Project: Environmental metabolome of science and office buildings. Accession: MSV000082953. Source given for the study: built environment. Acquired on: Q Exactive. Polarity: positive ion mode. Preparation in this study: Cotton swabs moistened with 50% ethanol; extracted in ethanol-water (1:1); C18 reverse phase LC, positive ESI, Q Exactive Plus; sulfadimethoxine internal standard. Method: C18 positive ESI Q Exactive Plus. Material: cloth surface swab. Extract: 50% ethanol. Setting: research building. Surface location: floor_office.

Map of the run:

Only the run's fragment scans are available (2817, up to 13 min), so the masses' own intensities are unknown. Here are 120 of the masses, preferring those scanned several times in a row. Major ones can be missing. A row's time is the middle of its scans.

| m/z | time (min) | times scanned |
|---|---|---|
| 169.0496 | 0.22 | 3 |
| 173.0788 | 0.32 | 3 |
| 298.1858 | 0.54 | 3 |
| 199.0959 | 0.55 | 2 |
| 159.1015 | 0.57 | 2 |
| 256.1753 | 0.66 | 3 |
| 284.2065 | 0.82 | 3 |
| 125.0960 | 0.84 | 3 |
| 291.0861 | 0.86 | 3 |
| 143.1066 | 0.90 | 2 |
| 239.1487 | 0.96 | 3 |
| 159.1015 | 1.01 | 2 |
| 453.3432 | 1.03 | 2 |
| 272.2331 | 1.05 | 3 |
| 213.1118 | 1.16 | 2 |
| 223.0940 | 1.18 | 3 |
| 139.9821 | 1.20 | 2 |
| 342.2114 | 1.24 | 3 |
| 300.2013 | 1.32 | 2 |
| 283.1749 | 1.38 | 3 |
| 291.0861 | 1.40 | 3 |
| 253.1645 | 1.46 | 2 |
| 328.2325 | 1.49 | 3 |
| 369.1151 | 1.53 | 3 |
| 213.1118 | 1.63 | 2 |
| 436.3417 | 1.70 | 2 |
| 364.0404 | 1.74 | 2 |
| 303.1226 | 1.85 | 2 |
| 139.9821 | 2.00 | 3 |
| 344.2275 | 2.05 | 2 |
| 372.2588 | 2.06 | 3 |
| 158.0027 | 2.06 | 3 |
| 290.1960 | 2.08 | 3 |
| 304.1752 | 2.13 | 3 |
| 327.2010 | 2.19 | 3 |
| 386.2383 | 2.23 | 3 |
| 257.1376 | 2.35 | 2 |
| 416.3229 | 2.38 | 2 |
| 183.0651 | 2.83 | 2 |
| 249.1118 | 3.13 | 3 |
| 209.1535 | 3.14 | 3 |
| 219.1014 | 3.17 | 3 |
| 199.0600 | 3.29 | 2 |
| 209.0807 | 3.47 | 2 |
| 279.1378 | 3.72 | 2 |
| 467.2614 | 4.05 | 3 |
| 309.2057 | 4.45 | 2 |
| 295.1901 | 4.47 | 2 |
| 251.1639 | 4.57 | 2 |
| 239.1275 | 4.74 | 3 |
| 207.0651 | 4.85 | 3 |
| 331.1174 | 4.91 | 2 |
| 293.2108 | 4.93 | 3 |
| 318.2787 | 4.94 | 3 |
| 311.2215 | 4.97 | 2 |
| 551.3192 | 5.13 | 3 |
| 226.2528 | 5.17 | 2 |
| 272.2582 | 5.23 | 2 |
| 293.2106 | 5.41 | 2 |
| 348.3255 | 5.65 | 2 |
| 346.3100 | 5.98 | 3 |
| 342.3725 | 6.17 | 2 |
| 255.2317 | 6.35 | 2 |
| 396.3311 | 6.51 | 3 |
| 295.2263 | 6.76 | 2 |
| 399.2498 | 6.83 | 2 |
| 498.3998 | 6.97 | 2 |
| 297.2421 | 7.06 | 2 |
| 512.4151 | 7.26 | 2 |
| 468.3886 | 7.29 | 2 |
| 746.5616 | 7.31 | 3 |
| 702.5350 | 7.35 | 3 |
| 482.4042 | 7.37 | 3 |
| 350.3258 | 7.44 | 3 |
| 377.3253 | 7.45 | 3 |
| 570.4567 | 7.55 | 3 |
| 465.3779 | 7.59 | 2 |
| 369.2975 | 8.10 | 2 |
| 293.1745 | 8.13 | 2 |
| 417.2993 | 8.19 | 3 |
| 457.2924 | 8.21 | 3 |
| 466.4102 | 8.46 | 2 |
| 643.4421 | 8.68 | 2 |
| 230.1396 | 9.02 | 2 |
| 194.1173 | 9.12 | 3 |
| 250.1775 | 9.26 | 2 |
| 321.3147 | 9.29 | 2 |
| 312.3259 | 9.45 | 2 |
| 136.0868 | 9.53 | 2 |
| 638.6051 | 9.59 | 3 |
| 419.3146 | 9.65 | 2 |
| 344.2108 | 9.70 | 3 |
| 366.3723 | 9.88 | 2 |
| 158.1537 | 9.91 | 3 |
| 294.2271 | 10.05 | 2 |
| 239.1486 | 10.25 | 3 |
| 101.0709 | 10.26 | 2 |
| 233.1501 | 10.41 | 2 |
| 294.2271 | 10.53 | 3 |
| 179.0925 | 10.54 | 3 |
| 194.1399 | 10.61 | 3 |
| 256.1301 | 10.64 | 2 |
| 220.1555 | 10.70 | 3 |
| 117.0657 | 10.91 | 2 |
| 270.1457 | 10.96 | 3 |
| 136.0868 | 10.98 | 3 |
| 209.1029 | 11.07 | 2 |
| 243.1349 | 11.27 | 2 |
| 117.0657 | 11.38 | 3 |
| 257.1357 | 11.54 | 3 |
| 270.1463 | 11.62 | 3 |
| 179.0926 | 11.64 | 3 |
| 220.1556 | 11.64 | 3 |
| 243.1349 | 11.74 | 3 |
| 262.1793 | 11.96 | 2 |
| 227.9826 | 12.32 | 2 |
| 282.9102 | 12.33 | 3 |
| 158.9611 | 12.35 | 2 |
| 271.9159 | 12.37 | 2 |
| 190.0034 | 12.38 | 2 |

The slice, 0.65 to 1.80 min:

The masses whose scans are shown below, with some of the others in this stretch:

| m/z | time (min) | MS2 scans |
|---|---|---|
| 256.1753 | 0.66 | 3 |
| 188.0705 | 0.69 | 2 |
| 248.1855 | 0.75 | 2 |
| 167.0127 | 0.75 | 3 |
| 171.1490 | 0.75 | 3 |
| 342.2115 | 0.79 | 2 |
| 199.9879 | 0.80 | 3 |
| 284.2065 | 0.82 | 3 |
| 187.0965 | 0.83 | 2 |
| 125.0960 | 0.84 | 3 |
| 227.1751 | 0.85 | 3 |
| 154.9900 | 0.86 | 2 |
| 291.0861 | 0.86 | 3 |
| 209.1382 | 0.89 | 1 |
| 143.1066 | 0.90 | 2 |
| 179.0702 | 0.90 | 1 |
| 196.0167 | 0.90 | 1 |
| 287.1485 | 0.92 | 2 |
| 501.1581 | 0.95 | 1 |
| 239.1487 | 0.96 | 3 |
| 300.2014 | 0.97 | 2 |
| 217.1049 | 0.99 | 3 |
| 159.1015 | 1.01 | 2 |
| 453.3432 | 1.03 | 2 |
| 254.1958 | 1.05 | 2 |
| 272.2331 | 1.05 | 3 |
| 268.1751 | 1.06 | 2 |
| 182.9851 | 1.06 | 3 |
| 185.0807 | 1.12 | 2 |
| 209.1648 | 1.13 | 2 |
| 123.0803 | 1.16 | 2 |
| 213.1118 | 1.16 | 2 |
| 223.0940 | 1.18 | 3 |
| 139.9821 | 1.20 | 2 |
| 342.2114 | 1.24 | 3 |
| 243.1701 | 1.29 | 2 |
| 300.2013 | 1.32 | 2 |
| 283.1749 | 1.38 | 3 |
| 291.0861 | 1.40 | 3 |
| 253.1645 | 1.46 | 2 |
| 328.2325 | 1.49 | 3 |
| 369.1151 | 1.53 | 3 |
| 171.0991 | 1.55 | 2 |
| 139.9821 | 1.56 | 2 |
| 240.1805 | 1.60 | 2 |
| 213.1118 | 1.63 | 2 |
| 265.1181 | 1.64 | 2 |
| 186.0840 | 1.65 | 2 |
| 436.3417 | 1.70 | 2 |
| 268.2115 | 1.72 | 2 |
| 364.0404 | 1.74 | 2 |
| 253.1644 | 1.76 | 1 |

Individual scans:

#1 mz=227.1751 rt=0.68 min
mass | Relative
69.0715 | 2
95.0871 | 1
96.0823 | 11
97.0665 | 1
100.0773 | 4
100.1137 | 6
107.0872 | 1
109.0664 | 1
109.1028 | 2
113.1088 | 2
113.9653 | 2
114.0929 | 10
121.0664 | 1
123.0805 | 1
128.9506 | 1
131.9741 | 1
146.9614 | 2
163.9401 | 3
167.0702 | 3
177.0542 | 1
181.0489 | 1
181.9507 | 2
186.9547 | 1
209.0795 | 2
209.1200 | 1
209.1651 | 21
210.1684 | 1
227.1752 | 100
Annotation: Ion formula probably C12H23N2O2+. This scan alone may not settle the call.

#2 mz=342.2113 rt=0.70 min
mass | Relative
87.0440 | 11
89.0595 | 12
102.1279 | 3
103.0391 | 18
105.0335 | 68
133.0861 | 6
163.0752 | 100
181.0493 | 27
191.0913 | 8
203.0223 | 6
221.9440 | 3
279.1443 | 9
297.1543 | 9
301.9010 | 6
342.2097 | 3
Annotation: Likely formula C14H28O8 ([M+NH4]+, ion C14H32NO8+). This scan alone may not settle the call. Estimated probability 0.80.
Peak assignments: m/z 87.0440 C4H7O2+; m/z 89.0595 C4H9O2+; m/z 103.0391 C4H7O3+; m/z 105.0335 C7H5O+; m/z 133.0861 C6H13O3+; m/z 163.0752 C10H11O2+; m/z 181.0493 C9H9O4+; m/z 279.1443 C12H23O7+; m/z 297.1543 C12H25O8+; m/z 342.2097 C14H32NO8+ precursor

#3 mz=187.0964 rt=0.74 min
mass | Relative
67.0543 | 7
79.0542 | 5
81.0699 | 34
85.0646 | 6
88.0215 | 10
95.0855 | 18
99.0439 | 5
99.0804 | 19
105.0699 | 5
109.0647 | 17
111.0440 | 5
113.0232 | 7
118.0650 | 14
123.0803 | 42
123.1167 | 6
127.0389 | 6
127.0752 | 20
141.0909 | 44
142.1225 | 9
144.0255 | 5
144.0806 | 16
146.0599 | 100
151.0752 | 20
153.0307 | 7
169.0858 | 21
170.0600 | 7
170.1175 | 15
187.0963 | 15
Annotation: Likely formula C9H14O4 ([M+H]+, ion C9H15O4+). Estimated probability 0.86.
Peak assignments: m/z 67.0543 C5H7+; m/z 79.0542 C6H7+; m/z 81.0699 C6H9+; m/z 85.0646 C5H9O+; m/z 95.0855 C7H11+; m/z 99.0439 C5H7O2+; m/z 99.0804 C6H11O+; m/z 105.0699 C8H9+; m/z 109.0647 C7H9O+; m/z 111.0440 C6H7O2+; m/z 113.0232 C5H5O3+; m/z 123.0803 C8H11O+; m/z 127.0389 C6H7O3+; m/z 127.0752 C7H11O2+; m/z 141.0909 C8H13O2+; m/z 151.0752 C9H11O2+; m/z 169.0858 C9H13O3+; m/z 187.0963 C9H15O4+ precursor

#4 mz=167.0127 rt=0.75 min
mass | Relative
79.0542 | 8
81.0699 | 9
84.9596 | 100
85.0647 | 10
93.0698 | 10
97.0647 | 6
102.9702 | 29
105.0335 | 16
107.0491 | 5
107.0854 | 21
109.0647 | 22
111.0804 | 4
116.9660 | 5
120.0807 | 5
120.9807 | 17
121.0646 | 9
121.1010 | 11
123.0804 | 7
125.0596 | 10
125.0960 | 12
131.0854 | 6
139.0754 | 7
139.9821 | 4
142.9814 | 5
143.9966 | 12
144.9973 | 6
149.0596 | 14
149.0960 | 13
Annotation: Reads as inorganic or metal-containing ion. This scan alone may not settle the call. Estimated probability 0.78.

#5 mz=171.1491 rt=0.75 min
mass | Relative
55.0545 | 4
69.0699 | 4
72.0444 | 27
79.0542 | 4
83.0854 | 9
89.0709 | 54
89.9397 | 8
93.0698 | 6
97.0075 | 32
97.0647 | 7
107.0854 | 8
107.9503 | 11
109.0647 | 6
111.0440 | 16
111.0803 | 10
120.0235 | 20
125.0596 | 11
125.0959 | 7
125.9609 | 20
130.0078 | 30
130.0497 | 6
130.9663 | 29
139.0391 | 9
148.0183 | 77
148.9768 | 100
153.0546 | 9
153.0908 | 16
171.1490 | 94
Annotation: Composition C9H19N2O+; not identified further. This scan alone may not settle the call. Much of the strong signal is not assigned to this ion.

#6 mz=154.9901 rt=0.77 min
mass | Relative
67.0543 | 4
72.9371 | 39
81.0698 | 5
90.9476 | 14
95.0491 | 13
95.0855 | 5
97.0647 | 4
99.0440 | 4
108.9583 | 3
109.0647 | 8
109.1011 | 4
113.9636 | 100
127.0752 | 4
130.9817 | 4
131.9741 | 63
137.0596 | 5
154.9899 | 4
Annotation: Reads as inorganic or metal-containing ion. Estimated probability 0.80.

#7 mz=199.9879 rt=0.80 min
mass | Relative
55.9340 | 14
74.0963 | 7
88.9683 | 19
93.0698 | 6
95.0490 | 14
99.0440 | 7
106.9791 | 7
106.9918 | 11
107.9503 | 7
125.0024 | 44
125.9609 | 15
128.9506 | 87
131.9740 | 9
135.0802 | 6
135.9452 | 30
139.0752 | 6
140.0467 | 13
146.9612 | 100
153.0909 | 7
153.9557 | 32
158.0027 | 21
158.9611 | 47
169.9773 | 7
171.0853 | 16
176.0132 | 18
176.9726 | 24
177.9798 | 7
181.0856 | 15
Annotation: Probably not a sample metabolite as such: iron adduct ion, FeC5H8N2O3+. Estimated probability 0.95.

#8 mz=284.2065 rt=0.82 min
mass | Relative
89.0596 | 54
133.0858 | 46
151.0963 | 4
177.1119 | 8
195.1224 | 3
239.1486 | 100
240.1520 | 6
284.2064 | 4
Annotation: Tentatively 3,6,9,12,15-Pentaoxaheptadecan-1-ol, CCOCCOCCOCCOCCOCCO (C12H26O6, [M+NH4]+). Estimated probability 0.55. Likely class: Organooxygen compounds.
Candidates for C12H26O6 [M+NH4]+, with the chance of each: 55% 3,6,9,12,15-Pentaoxaheptadecan-1-ol, CCOCCOCCOCCOCCOCCO; 45% not listed
Peak assignments: m/z 89.0596 C4H9O2+; m/z 133.0858 C6H13O3+; m/z 151.0963 C6H15O4+; m/z 239.1486 C10H23O6+; m/z 284.2064 C12H30NO6+ precursor

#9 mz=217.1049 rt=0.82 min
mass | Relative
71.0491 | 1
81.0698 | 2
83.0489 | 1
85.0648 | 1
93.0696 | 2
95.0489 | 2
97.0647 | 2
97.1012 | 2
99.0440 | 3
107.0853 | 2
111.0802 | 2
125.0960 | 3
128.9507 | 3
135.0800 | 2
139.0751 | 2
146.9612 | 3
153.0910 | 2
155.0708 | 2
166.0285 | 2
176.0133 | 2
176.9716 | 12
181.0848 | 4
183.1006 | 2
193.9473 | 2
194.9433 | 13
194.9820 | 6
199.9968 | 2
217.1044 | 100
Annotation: Losses from the precursor: 2 H2O to 181.0848. Small ions: 111.0802 C7H11O+, 107.0853 C8H11+, 95.0489 C6H7O+, 93.0696 C7H9+, 83.0489 C5H7O+, 81.0698 C6H9+.

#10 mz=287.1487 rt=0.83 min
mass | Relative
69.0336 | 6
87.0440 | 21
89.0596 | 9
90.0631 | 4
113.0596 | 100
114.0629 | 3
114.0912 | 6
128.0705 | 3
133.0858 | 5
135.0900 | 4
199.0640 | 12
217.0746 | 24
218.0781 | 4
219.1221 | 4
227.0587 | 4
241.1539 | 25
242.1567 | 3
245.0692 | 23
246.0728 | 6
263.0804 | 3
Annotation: Tentatively C=C(C)C(=O)OCCOCCOCCOC(=O)C(=C)C (C14H22O6, [M+H]+). Estimated probability 0.52.
Candidates for C14H22O6 [M+H]+, with the chance of each: 52% C=C(C)C(=O)OCCOCCOCCOC(=O)C(=C)C; 3% CC=CC(=O)OCCOCCOCCOC(=O)C=CC; 45% not listed
Peak assignments: m/z 69.0336 C4H5O+; m/z 87.0440 C4H7O2+; m/z 89.0596 C4H9O2+; m/z 113.0596 C6H9O2+; m/z 133.0858 C6H13O3+

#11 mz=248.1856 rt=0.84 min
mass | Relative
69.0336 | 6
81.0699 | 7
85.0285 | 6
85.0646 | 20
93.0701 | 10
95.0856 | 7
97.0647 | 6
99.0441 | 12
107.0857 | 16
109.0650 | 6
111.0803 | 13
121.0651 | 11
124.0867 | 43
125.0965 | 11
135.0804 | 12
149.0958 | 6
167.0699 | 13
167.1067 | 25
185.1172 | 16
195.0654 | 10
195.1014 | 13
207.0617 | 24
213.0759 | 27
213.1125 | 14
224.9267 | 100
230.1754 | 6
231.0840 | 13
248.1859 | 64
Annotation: Ion formula probably C12H26NO4+. Much of the strong signal is not assigned to this ion.

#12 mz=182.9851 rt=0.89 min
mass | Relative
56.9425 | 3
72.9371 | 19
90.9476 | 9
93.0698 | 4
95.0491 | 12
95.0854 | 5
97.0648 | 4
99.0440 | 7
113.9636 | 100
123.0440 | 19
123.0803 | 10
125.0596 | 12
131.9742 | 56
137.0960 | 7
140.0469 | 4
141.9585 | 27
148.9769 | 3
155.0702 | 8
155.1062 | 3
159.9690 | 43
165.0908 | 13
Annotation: Probably not a sample metabolite as such: iron adduct ion, FeC5H7N2O2+. This scan alone may not settle the call. Estimated probability 0.92.

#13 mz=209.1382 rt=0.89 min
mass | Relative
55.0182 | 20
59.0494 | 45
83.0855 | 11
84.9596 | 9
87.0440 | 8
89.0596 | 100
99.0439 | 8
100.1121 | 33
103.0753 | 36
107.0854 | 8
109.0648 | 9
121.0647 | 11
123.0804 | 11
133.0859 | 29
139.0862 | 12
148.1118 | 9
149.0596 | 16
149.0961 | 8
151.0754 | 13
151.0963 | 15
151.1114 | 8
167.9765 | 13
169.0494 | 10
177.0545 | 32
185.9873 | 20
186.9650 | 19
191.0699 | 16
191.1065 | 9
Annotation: Likely formula C9H20O5 ([M+H]+, ion C9H21O5+). Estimated probability 0.97.
Candidates for C9H20O5 [M+H]+, with the chance of each: 17% COCCOCCOCCOCCO; 4% 3-[2-[2-(2-hydroxyethoxy)ethoxy]ethoxy]propan-1-ol, OCCCOCCOCCOCCO (in silico); 79% not listed
Peak assignments: m/z 55.0182 C3H3O+; m/z 59.0494 C3H7O+; m/z 83.0855 C6H11+; m/z 87.0440 C4H7O2+; m/z 89.0596 C4H9O2+; m/z 99.0439 C5H7O2+; m/z 103.0753 C5H11O2+; m/z 107.0854 C8H11+; m/z 109.0648 C7H9O+; m/z 121.0647 C8H9O+; m/z 123.0804 C8H11O+; m/z 133.0859 C6H13O3+; m/z 151.0963 C6H15O4+

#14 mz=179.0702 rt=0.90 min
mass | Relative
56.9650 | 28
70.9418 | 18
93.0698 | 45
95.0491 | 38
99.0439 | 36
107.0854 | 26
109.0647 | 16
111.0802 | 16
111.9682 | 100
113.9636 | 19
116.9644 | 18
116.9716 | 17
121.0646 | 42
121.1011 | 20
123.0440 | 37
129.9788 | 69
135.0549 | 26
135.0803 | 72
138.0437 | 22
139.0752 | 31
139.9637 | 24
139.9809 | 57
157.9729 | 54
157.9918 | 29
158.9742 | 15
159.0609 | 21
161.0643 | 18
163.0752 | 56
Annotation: Likely formula C10H10O3 ([M+H]+, ion C10H11O3+). Much of the strong signal is not assigned to this ion.

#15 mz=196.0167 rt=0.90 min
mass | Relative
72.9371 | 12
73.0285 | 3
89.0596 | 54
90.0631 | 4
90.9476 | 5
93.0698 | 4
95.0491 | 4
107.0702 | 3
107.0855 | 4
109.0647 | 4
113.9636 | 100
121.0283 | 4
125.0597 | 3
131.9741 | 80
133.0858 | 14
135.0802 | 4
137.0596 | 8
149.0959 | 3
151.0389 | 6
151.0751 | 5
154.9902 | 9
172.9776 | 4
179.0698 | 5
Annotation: Probably not a sample metabolite as such: iron adduct ion, FeC6H10N3O+. Estimated probability 0.73.

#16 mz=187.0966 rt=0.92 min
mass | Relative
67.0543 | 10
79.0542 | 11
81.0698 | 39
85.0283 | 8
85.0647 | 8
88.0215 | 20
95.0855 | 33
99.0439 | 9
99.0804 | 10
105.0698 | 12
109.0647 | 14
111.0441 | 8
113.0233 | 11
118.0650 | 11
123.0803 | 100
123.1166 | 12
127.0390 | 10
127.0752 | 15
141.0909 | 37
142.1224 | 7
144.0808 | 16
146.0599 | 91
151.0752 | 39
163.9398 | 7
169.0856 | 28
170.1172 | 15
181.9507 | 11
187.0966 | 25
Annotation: Likely formula C9H14O4 ([M+H]+, ion C9H15O4+). Estimated probability 0.77.
Peak assignments: m/z 67.0543 C5H7+; m/z 79.0542 C6H7+; m/z 81.0698 C6H9+; m/z 85.0283 C4H5O2+; m/z 85.0647 C5H9O+; m/z 95.0855 C7H11+; m/z 99.0439 C5H7O2+; m/z 99.0804 C6H11O+; m/z 105.0698 C8H9+; m/z 109.0647 C7H9O+; m/z 111.0441 C6H7O2+; m/z 113.0233 C5H5O3+; m/z 123.0803 C8H11O+; m/z 127.0390 C6H7O3+; m/z 127.0752 C7H11O2+; m/z 141.0909 C8H13O2+; m/z 151.0752 C9H11O2+; m/z 169.0856 C9H13O3+; m/z 187.0966 C9H15O4+ precursor

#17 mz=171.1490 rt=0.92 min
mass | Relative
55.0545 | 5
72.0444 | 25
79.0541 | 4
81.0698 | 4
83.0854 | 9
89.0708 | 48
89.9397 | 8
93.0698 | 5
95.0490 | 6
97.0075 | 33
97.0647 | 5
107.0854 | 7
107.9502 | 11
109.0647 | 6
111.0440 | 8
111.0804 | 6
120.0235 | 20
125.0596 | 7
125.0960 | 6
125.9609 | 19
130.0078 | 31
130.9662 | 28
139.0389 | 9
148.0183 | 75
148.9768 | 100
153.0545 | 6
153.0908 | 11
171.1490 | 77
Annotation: Ion formula probably C9H19N2O+. This scan alone may not settle the call. Much of the strong signal is not assigned to this ion.

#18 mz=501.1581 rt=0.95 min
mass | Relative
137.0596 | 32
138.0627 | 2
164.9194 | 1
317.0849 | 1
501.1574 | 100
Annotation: Likely formula C20H30O13 ([M+Na]+, ion C20H30NaO13+). Estimated probability 0.97.
Peak assignments: m/z 137.0596 C8H9O2+; m/z 317.0849 C11H18NaO9+; m/z 501.1574 C20H30NaO13+ precursor

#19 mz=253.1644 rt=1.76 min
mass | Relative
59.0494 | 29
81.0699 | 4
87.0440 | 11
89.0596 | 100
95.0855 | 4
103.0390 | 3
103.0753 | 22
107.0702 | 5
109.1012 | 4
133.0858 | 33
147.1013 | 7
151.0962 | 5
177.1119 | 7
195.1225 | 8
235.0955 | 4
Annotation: Composition C11H25O6+; not identified further. Estimated probability 1.00. Likely class: Organooxygen compounds.
Peak assignments: m/z 59.0494 C3H7O+; m/z 87.0440 C4H7O2+; m/z 89.0596 C4H9O2+; m/z 95.0855 C7H11+; m/z 103.0753 C5H11O2+; m/z 107.0702 C4H11O3+; m/z 133.0858 C6H13O3+; m/z 147.1013 C7H15O3+; m/z 151.0962 C6H15O4+; m/z 177.1119 C8H17O4+; m/z 195.1225 C8H19O5+

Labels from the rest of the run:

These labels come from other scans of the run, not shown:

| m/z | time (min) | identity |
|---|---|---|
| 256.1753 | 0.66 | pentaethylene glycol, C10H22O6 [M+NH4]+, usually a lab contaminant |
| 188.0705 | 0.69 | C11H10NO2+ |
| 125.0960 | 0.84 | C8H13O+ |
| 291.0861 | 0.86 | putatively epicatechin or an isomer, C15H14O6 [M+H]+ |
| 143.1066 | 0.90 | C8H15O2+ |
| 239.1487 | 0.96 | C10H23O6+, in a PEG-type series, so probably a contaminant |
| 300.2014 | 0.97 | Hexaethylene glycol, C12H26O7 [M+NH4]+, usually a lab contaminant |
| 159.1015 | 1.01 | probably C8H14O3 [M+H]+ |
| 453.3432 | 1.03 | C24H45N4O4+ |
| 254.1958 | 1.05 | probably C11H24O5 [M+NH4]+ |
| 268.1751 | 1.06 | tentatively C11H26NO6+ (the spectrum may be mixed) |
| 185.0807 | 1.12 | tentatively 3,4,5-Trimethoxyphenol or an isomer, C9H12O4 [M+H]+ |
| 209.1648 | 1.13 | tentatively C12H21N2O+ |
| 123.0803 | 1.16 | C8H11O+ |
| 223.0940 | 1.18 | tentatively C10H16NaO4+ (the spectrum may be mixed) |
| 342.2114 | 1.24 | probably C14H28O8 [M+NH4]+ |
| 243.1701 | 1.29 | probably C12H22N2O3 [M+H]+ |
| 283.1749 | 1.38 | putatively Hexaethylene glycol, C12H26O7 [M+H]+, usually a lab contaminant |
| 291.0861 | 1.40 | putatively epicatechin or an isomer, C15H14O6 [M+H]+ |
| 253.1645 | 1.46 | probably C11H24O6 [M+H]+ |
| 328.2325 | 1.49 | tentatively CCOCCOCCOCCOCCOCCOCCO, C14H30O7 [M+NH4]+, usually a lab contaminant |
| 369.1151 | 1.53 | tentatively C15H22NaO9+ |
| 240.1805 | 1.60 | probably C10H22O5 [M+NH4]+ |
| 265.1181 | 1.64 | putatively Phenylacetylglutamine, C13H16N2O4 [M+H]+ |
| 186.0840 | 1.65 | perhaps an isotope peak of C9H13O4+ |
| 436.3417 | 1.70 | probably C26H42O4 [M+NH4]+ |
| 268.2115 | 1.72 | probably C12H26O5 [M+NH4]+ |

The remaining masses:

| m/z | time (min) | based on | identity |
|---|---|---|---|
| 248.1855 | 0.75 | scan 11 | tentatively C12H26NO4+ (the spectrum may be mixed) |
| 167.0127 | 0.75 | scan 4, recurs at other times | probably an inorganic or metal-containing ion (perhaps background, or a peak's tail) |
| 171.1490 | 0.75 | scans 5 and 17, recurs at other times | probably C9H19N2O+ (the spectrum may be mixed) (perhaps background, or a peak's tail) |
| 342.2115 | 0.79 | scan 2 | probably C14H28O8 [M+NH4]+ |
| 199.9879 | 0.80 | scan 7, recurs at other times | probably an iron adduct ion (perhaps background, or a peak's tail) |
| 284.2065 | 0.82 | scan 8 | tentatively 3,6,9,12,15-Pentaoxaheptadecan-1-ol, C12H26O6 [M+NH4]+, usually a lab contaminant |
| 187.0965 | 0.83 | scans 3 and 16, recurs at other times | probably C9H14O4 [M+H]+ (perhaps background, or a peak's tail) |
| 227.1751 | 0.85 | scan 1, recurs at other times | tentatively C12H23N2O2+ (perhaps background, or a peak's tail) |
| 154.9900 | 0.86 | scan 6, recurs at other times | probably an inorganic or metal-containing ion (perhaps background, or a peak's tail) |
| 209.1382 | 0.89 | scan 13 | probably C9H20O5 [M+H]+ |
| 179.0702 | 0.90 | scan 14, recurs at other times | probably C10H10O3 [M+H]+ (the spectrum may be mixed) (perhaps background, or a peak's tail) |
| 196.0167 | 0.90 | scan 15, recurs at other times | probably an iron adduct ion (perhaps background, or a peak's tail) |
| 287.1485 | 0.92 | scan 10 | tentatively C=C(C)C(=O)OCCOCCOCCOC(=O)C(=C)C, C14H22O6 [M+H]+, usually a lab contaminant |
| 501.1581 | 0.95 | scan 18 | probably C20H30O13 [M+Na]+ |
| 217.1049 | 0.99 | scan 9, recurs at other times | unlabelled (perhaps background, or a peak's tail) |
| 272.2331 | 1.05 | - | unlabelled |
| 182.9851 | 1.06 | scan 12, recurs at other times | probably an iron adduct ion (perhaps background, or a peak's tail) |
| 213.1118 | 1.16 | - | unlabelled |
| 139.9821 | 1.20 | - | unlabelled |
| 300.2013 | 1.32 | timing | probably [M+NH4]+ of the molecule that gives 283.1749 (putatively Hexaethylene glycol), usually a lab contaminant |
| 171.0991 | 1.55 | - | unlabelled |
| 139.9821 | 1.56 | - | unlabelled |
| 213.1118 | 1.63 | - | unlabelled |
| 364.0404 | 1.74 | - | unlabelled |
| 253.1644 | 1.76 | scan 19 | C11H25O6+ |

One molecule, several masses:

- At 1.38 min, 2 masses probably come from one molecule, putatively Hexaethylene glycol (C12H26O7), usually a lab contaminant: 283.1749 [M+H]+ and 300.2013 [M+NH4]+.